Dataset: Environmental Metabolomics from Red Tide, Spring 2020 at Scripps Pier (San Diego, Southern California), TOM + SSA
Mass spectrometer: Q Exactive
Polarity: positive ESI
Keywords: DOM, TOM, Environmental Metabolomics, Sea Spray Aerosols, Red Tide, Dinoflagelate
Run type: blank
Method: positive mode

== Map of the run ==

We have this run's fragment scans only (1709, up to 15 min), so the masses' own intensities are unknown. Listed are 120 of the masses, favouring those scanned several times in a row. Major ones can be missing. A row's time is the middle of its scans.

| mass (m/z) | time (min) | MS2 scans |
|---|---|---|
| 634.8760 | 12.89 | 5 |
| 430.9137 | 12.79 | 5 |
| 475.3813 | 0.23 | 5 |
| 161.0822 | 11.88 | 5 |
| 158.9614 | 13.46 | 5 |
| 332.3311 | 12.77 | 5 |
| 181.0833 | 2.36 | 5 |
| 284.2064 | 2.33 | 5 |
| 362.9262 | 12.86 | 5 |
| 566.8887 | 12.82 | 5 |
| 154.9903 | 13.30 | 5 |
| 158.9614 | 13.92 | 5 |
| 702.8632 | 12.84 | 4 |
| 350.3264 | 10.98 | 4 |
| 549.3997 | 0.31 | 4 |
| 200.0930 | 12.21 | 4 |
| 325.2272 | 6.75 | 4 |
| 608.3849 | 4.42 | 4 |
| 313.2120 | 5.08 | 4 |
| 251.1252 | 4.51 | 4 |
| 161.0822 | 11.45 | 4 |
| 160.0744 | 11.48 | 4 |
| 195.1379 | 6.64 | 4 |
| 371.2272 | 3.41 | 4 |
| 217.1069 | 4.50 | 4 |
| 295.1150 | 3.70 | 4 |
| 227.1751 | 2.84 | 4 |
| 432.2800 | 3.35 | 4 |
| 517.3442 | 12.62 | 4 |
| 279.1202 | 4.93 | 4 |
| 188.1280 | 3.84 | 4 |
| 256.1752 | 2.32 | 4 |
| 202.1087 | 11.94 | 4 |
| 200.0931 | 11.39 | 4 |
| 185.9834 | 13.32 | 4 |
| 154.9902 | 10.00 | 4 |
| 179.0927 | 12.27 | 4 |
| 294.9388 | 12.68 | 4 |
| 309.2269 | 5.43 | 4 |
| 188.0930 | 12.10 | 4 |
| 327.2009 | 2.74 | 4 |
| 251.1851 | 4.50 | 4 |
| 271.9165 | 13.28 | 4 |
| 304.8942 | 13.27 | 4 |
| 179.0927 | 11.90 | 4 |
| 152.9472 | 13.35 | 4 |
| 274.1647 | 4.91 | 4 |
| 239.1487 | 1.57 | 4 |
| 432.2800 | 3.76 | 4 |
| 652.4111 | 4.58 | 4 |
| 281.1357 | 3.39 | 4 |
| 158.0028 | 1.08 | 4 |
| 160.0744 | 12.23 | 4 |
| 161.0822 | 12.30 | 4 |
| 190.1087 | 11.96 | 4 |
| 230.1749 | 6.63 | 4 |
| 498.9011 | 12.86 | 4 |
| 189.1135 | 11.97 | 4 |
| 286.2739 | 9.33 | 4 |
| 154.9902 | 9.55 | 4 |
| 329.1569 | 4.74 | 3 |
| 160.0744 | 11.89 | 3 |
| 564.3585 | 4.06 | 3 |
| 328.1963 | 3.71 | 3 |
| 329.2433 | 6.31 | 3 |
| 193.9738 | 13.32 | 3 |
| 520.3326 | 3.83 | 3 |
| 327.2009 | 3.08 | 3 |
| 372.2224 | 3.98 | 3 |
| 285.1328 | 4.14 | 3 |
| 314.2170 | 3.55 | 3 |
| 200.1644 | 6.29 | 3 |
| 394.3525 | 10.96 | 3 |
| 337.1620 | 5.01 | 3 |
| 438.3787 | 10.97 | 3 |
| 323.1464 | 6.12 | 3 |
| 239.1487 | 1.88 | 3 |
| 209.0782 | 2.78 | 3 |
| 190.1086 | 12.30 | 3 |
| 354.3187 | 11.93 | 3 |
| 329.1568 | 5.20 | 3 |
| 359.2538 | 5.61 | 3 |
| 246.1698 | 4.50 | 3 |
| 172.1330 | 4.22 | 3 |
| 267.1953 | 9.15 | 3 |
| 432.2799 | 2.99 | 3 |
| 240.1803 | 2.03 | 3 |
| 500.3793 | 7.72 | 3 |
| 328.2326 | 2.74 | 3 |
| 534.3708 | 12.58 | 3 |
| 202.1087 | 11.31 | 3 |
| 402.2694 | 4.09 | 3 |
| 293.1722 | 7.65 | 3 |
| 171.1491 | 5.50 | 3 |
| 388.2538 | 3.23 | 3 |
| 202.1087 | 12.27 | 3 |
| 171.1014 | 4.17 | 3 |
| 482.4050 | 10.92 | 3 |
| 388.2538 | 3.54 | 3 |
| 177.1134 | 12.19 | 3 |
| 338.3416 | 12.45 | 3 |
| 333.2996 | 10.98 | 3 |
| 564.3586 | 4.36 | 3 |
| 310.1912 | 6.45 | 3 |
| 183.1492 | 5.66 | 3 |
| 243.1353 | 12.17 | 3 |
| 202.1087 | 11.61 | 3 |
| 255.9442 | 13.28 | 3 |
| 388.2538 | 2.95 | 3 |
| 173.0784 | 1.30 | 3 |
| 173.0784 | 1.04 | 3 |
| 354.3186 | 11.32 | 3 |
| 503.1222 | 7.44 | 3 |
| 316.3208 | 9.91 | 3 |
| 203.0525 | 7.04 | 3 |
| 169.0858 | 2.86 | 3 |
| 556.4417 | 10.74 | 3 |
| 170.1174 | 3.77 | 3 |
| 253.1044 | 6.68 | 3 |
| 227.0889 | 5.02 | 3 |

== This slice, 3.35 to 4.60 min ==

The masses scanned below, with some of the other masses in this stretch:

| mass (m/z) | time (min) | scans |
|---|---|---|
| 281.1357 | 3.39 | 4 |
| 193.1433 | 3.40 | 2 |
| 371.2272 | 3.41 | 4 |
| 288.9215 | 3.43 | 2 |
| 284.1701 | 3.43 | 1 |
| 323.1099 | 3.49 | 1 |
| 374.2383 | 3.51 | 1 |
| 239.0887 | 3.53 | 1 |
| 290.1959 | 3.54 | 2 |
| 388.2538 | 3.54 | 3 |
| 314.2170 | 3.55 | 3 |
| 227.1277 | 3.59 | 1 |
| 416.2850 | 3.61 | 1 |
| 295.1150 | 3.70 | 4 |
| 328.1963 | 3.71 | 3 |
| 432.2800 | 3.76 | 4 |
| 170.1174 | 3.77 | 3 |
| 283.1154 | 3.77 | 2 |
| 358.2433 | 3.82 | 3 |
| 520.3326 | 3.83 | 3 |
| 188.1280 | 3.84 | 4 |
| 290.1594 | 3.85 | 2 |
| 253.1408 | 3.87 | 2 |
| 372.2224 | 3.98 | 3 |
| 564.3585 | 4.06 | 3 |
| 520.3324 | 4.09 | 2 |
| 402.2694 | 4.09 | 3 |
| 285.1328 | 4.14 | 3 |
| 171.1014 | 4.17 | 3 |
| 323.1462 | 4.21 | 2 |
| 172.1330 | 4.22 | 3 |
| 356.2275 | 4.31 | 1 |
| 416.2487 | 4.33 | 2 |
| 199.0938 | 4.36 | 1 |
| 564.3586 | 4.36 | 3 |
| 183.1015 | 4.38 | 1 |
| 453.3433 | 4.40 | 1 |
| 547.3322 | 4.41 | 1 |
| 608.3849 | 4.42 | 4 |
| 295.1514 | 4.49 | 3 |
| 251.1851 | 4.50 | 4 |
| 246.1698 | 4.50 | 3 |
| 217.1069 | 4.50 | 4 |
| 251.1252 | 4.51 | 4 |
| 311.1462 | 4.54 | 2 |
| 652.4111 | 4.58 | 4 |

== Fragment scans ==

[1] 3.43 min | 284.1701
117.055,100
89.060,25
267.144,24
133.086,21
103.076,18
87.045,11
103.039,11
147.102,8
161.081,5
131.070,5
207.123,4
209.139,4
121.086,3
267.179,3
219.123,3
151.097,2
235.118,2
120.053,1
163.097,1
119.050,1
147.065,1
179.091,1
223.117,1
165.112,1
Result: Tentatively COC(=O)COCCOCCOCCOCCO (C11H22O7, [M+NH4]+). Likely class: Carboxylic acids and derivatives.
Fragment ions: 267.144 C11H23O7+ loss of NH3 | 147.102 C7H15O3+ loss of C4H11NO4 | 133.086 C6H13O3+ loss of C5H13NO4 | 131.070 C6H11O3+ | 117.055 C5H9O3+ | 103.076 C5H11O2+ loss of C6H15NO5 | 103.039 C4H7O3+ | 89.060 C4H9O2+ loss of C7H17NO5 | 87.045 C4H7O2+
Ranked candidates for C11H22O7 [M+NH4]+: 0.68 COC(=O)COCCOCCOCCOCCO | 0.32 something else

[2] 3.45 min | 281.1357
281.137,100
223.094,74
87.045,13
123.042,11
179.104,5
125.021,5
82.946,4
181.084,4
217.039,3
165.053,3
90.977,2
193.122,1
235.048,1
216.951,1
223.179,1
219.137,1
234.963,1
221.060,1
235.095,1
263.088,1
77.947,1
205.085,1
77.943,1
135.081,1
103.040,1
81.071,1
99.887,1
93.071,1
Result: C13H22NaO5+; most likely C13H22O5 as [M+Na]+. No structure assigned.
Fragment ions: 281.137 C13H22NaO5+ precursor | 223.094 C10H16NaO4+ loss of C3H6O | 181.084 C8H14NaO3+ loss of C5H8O2 | 179.104 C9H16NaO2+ loss of C4H6O3 | 165.053 C7H10NaO3+ loss of C6H12O2 | 125.021 C4H6NaO3+ loss of C9H16O2 | 123.042 C5H8NaO2+ loss of C8H14O3 | 87.045 C4H7O2+ loss of C9H15NaO3

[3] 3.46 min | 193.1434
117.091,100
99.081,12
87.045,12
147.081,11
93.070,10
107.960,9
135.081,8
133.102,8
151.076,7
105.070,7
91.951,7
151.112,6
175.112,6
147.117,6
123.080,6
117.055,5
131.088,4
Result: C9H21O4+; most likely C9H20O4 as [M+H]+. No structure assigned. Likely class: Organooxygen compounds.
Fragment ions: 123.080 C8H11O+ | 117.091 C6H13O2+ loss of C3H8O2 | 105.070 C8H9+ | 99.081 C6H11O+ | 93.070 C7H9+ | 87.045 C4H7O2+

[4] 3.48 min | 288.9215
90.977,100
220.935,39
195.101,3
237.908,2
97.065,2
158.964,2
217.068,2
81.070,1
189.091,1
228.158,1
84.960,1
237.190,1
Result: Reads as inorganic or metal-containing ion.

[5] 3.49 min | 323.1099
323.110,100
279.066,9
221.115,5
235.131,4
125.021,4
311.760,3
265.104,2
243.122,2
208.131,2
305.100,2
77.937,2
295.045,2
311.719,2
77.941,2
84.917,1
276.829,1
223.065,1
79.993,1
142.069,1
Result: Best ion formula, uncertain: C14H20NaO7+.

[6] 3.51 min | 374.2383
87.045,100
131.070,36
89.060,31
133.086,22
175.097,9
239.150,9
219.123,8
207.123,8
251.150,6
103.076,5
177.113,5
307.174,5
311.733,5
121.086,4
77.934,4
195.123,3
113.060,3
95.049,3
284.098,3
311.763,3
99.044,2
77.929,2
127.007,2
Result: Best ion formula, uncertain: C15H36NO9+.
Fragment ions: 239.150 C10H23O6+ loss of C5H13NO3 | 177.113 C8H17O4+ | 175.097 C8H15O4+ | 133.086 C6H13O3+ | 131.070 C6H11O3+ | 103.076 C5H11O2+ | 89.060 C4H9O2+ | 87.045 C4H7O2+
Ranked candidates for C15H32O9 [M+NH4]+: 0.41 COC(O)COCCOCCOCCOCCOCCOCCO | 0.59 something else

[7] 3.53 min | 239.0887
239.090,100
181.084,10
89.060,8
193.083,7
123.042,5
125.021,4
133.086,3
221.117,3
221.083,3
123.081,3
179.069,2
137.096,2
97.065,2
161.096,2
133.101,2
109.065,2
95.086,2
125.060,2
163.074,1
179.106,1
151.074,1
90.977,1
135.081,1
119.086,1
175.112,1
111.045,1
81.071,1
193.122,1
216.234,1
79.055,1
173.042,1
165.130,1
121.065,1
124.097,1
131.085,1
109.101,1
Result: C10H16NaO5+; most likely C10H16O5 as [M+Na]+. No structure assigned.
Fragment ions: 239.090 C10H16NaO5+ precursor | 193.083 C9H14NaO3+ loss of CH2O2 | 181.084 C8H14NaO3+ loss of C2H2O2 | 179.069 C8H12NaO3+ loss of C2H4O2 | 173.042 C5H10NaO5+ loss of C5H6 | 163.074 C8H12NaO2+ loss of C2H4O3 | 151.074 C7H12NaO2+ loss of C3H4O3 | 137.096 C9H13O+ loss of CH3NaO4 | 135.081 C9H11O+ | 133.086 C6H13O3+ loss of C4H3NaO2 | 131.085 C10H11+ | 125.060 C7H9O2+ loss of C3H7NaO3 | 125.021 C4H6NaO3+ loss of C6H10O2 | 123.081 C8H11O+ loss of C2H5NaO4 | 123.042 C5H8NaO2+ loss of C5H8O3 | 121.065 C8H9O+ | 119.086 C9H11+ | 111.045 C6H7O2+ loss of C4H9NaO3 | 109.101 C8H13+ loss of C2H3NaO5 | 109.065 C7H9O+ loss of C3H7NaO4 | 97.065 C6H9O+ loss of C4H7NaO4 | 95.086 C7H11+ loss of C3H5NaO5 | 89.060 C4H9O2+ loss of C6H7NaO3 | 81.071 C6H9+ loss of C4H7NaO5 | 79.055 C6H7+ loss of C4H9NaO5

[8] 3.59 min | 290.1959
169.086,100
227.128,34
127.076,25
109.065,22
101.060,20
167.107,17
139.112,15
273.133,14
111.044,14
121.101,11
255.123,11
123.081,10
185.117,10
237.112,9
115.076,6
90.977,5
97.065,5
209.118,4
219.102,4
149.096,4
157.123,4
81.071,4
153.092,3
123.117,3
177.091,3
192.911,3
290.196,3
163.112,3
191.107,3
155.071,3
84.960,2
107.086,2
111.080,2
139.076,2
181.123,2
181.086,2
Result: Best ion formula, uncertain: C14H28NO5+.
Fragment ions: 290.196 C14H28NO5+ precursor | 227.128 C12H19O4+ | 209.118 C12H17O3+ | 185.117 C10H17O3+ loss of C4H11NO2 | 157.123 C9H17O2+ loss of C5H11NO3 | 149.096 C10H13O+ | 139.112 C9H15O+ loss of C5H13NO4 | 127.076 C7H11O2+ loss of C7H17NO3 | 123.081 C8H11O+ | 121.101 C9H13+ | 115.076 C6H11O2+ loss of C8H17NO3 | 111.044 C6H7O2+ | 109.065 C7H9O+ | 101.060 C5H9O2+ loss of C9H19NO3 | 97.065 C6H9O+ loss of C8H19NO4

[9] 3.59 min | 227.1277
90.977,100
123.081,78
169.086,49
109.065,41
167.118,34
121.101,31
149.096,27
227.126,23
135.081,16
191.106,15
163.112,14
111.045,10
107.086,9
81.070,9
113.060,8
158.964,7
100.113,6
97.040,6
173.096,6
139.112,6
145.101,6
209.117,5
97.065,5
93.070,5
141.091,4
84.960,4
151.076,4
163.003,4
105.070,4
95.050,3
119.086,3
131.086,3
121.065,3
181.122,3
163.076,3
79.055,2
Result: C12H19O4+; most likely C12H18O4 as [M+H]+. No structure assigned.
Fragment ions: 227.126 C12H19O4+ precursor | 191.106 C12H15O2+ loss of 2 H2O | 173.096 C12H13O+ loss of 3 H2O | 169.086 C9H13O3+ loss of C3H6O | 163.112 C11H15O+ loss of CH2O2 + H2O | 149.096 C10H13O+ loss of C2H6O3 | 145.101 C11H13+ | 141.091 C8H13O2+ loss of C4H6O2 | 139.112 C9H15O+ loss of C3H4O3 | 135.081 C9H11O+ loss of C3H8O3 | 123.081 C8H11O+ loss of C4H8O3 | 121.101 C9H13+ loss of C3H6O4 | 113.060 C6H9O2+ loss of C6H10O2 | 111.045 C6H7O2+ loss of C6H12O2 | 109.065 C7H9O+ loss of C5H10O3 | 107.086 C8H11+ loss of C4H8O4 | 97.065 C6H9O+ loss of C6H10O3 | 93.070 C7H9+ loss of C5H10O4 | 81.070 C6H9+ loss of C6H10O4

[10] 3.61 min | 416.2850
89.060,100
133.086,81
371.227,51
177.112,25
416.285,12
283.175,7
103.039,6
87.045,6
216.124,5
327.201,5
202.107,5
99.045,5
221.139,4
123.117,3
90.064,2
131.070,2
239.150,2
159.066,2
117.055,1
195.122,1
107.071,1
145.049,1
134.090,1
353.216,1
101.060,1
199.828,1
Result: C18H42NO9+; most likely C18H38O9 as [M+NH4]+. No structure assigned. Likely class: Organooxygen compounds.
Fragment ions: 416.285 C18H42NO9+ precursor | 216.124 C10H18NO4+ | 177.112 C8H17O4+ | 133.086 C6H13O3+ | 103.039 C4H7O3+ | 99.045 C5H7O2+ | 89.060 C4H9O2+ | 87.045 C4H7O2+
Ranked candidates for C18H38O9 [M+NH4]+: 0.41 3,6,9,12,15,18,21,24-octaoxahexacosan-1-ol, CCOCCOCCOCCOCCOCCOCCOCCOCCO | 0.59 something else

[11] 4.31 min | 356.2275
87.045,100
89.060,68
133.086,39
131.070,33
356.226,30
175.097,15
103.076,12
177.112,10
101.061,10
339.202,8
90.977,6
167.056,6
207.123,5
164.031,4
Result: C15H34NO8+; most likely C15H30O8 as [M+NH4]+. No structure assigned.
Fragment ions: 356.226 C15H34NO8+ precursor | 339.202 C15H31O8+ loss of NH3 | 207.123 C9H19O5+ loss of C6H15NO3 | 177.112 C8H17O4+ loss of C7H17NO4 | 175.097 C8H15O4+ | 167.056 C5H11O6+ loss of C10H23NO2 | 133.086 C6H13O3+ | 131.070 C6H11O3+ | 103.076 C5H11O2+ | 101.061 C5H9O2+ | 89.060 C4H9O2+ | 87.045 C4H7O2+
Ranked candidates for C15H30O8 [M+NH4]+: 0.40 COCCOCCOCCOCCOCCOCCC(=O)OC | 0.04 COCCOCCOCCOCCOCCOCCOCC=O | 0.56 something else

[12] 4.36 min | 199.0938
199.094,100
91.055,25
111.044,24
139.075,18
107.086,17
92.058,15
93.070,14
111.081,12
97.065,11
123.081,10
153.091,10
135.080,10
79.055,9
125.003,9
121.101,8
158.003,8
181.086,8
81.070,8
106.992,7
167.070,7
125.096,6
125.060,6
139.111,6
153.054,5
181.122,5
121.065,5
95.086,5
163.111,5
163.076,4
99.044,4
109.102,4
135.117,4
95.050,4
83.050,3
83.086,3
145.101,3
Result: Formula candidates: C8H16NaO4+ 0.15. By mass alone: 125.060 C7H9O2+, 83.086 C6H11+.

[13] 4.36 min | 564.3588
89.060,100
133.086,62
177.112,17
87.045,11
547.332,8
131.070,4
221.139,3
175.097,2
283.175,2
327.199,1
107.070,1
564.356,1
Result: Neutral formula C24H50O13 ([M+NH4]+); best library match dodecaethylene glycol, SMILES OCCOCCOCCOCCOCCOCCOCCOCCOCCOCCOCCOCCO. Class: Organic oxygen compounds / Organooxygen compounds.
Fragment ions: 564.356 C24H54NO13+ precursor | 221.139 C10H21O5+ from *CCOCCOCCOCCOCCO | 177.112 C8H17O4+ from *CCOCCOCCOCCO | 175.097 C8H15O4+ | 133.086 C6H13O3+ from *CCOCCOCCO | 131.070 C6H11O3+ | 89.060 C4H9O2+ from *CCOCCO | 87.045 C4H7O2+

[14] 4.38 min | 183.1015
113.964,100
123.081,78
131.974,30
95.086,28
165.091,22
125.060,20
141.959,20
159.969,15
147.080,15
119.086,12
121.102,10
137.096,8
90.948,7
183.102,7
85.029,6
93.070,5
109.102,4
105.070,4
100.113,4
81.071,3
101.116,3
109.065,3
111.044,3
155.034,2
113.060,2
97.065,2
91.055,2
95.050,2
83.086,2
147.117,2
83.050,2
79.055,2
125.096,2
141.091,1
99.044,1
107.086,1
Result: C10H15O3+; most likely C10H14O3 as [M+H]+. No structure assigned.
Fragment ions: 183.102 C10H15O3+ precursor | 165.091 C10H13O2+ loss of H2O | 147.080 C10H11O+ loss of 2 H2O | 137.096 C9H13O+ loss of CH2O2 | 125.060 C7H9O2+ loss of C3H6O | 123.081 C8H11O+ loss of C2H4O2 | 121.102 C9H13+ loss of CH2O3 | 119.086 C9H11+ loss of CH2O2 + H2O | 109.102 C8H13+ loss of C2H2O3 | 95.086 C7H11+ loss of C3H4O3 | 93.070 C7H9+ loss of C3H6O3 | 85.029 C4H5O2+ loss of C6H10O

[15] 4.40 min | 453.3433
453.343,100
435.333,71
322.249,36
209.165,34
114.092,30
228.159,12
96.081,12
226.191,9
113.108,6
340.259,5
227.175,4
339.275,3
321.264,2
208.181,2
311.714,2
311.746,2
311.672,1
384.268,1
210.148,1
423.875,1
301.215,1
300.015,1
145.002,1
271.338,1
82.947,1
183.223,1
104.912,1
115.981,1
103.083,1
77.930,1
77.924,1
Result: The ion is C24H45N4O4+.

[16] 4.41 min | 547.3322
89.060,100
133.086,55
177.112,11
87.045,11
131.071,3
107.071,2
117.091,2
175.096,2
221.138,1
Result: Appears at about the same time as scan 13, and the two masses fit one molecule, C24H50O13, as [M+NH4]+ there and [M+H]+ here. [M+H]+ of C24H50O13, probably dodecaethylene glycol, OCCOCCOCCOCCOCCOCCOCCOCCOCCOCCOCCOCCO. Likely class: Organooxygen compounds.
Fragment ions: 177.112 C8H17O4+ from *CCOCCOCCOCCO | 133.086 C6H13O3+ from *CCOCCOCCO | 89.060 C4H9O2+ from *CCOCCO | 87.045 C4H7O2+
Ranked candidates for C24H50O13 [M+H]+: 0.84 dodecaethylene glycol, OCCOCCOCCOCCOCCOCCOCCOCCOCCOCCOCCOCCO | 0.16 something else

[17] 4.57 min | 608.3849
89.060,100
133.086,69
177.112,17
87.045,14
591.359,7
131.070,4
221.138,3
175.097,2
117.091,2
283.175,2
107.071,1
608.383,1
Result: Formula C26H54O14, ion [M+NH4]+. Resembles HO-PEG13-OH (OCCOCCOCCOCCOCCOCCOCCOCCOCCOCCOCCOCCOCCO) but not peak for peak; possibly an isomer.
Fragment ions: 608.383 C26H58NO14+ precursor | 221.138 C10H21O5+ | 177.112 C8H17O4+ | 133.086 C6H13O3+ | 117.091 C6H13O2+ | 89.060 C4H9O2+ | 87.045 C4H7O2+

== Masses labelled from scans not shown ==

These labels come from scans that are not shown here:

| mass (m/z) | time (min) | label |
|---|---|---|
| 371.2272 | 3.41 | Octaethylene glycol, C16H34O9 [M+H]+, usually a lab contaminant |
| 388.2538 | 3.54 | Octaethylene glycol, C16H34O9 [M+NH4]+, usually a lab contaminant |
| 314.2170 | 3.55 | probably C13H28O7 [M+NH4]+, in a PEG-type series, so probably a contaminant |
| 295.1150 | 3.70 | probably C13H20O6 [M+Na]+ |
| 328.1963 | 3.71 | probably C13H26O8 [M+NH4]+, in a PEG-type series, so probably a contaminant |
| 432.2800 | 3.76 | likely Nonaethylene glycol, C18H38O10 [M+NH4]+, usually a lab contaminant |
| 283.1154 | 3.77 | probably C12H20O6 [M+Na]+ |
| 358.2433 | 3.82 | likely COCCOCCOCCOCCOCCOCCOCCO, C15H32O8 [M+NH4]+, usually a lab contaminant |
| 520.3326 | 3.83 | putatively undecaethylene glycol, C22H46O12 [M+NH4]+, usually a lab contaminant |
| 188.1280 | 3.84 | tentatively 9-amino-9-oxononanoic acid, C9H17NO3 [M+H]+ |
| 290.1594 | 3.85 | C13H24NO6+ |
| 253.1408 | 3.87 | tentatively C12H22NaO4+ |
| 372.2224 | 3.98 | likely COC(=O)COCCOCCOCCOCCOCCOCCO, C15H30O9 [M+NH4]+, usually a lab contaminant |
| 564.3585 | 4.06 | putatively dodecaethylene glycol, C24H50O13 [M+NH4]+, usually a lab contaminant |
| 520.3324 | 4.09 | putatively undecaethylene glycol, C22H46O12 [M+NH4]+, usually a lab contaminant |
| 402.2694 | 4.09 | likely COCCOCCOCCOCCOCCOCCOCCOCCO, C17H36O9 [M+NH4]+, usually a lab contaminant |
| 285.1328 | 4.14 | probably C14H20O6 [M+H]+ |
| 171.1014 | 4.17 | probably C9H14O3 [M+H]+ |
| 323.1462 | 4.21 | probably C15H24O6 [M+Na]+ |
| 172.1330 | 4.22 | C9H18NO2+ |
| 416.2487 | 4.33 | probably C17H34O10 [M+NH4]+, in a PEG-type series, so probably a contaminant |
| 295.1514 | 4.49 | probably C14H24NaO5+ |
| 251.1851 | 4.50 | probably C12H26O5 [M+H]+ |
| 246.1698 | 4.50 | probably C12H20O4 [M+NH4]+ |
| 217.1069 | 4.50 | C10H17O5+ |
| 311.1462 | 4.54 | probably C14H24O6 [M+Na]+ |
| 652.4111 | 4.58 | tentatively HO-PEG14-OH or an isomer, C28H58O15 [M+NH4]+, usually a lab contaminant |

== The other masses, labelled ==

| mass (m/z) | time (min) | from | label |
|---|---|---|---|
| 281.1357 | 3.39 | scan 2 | probably C13H22O5 [M+Na]+ |
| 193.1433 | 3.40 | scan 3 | probably C9H20O4 [M+H]+ |
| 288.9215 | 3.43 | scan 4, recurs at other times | probably an inorganic or metal-containing ion (perhaps background, or a peak's tail) |
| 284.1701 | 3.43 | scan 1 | tentatively COC(=O)COCCOCCOCCOCCO, C11H22O7 [M+NH4]+, usually a lab contaminant |
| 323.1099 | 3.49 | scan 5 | tentatively C14H20NaO7+ |
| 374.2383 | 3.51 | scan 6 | tentatively C15H36NO9+ |
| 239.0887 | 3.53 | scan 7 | probably C10H16O5 [M+Na]+ |
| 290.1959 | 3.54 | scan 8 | tentatively C14H28NO5+ |
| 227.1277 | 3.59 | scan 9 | probably C12H18O4 [M+H]+ |
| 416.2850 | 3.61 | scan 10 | probably C18H38O9 [M+NH4]+, in a PEG-type series, so probably a contaminant |
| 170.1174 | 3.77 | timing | probably [M+H-H2O]+ of the molecule that gives 188.1280 (tentatively 9-amino-9-oxononanoic acid) |
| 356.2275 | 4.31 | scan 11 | probably C15H30O8 [M+NH4]+ |
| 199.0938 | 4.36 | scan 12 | unassigned |
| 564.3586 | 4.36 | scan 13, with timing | probably [M+NH4]+ of the molecule that gives 547.3322 (likely dodecaethylene glycol), usually a lab contaminant |
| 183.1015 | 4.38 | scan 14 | probably C10H14O3 [M+H]+ |
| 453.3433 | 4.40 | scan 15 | probably C24H45N4O4+ |
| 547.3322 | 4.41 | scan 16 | likely dodecaethylene glycol, C24H50O13 [M+H]+, usually a lab contaminant |
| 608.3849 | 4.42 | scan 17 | tentatively HO-PEG13-OH or an isomer, C26H54O14 [M+NH4]+, usually a lab contaminant |
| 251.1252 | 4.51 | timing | probably [M+Na]+ of the molecule that gives 246.1698 (C12H20O4) |

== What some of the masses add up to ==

- At 3.84 min, 2 masses probably come from one molecule, tentatively 9-amino-9-oxononanoic acid (C9H17NO3): 188.1280 [M+H]+ and 170.1174 [M+H-H2O]+.
- At 4.41 min, 2 masses probably come from one molecule, likely dodecaethylene glycol (C24H50O13), usually a lab contaminant: 547.3322 [M+H]+ and 564.3586 [M+NH4]+.
- At 4.50 min, 2 masses probably come from one molecule, C12H20O4: 246.1698 [M+NH4]+ and 251.1252 [M+Na]+.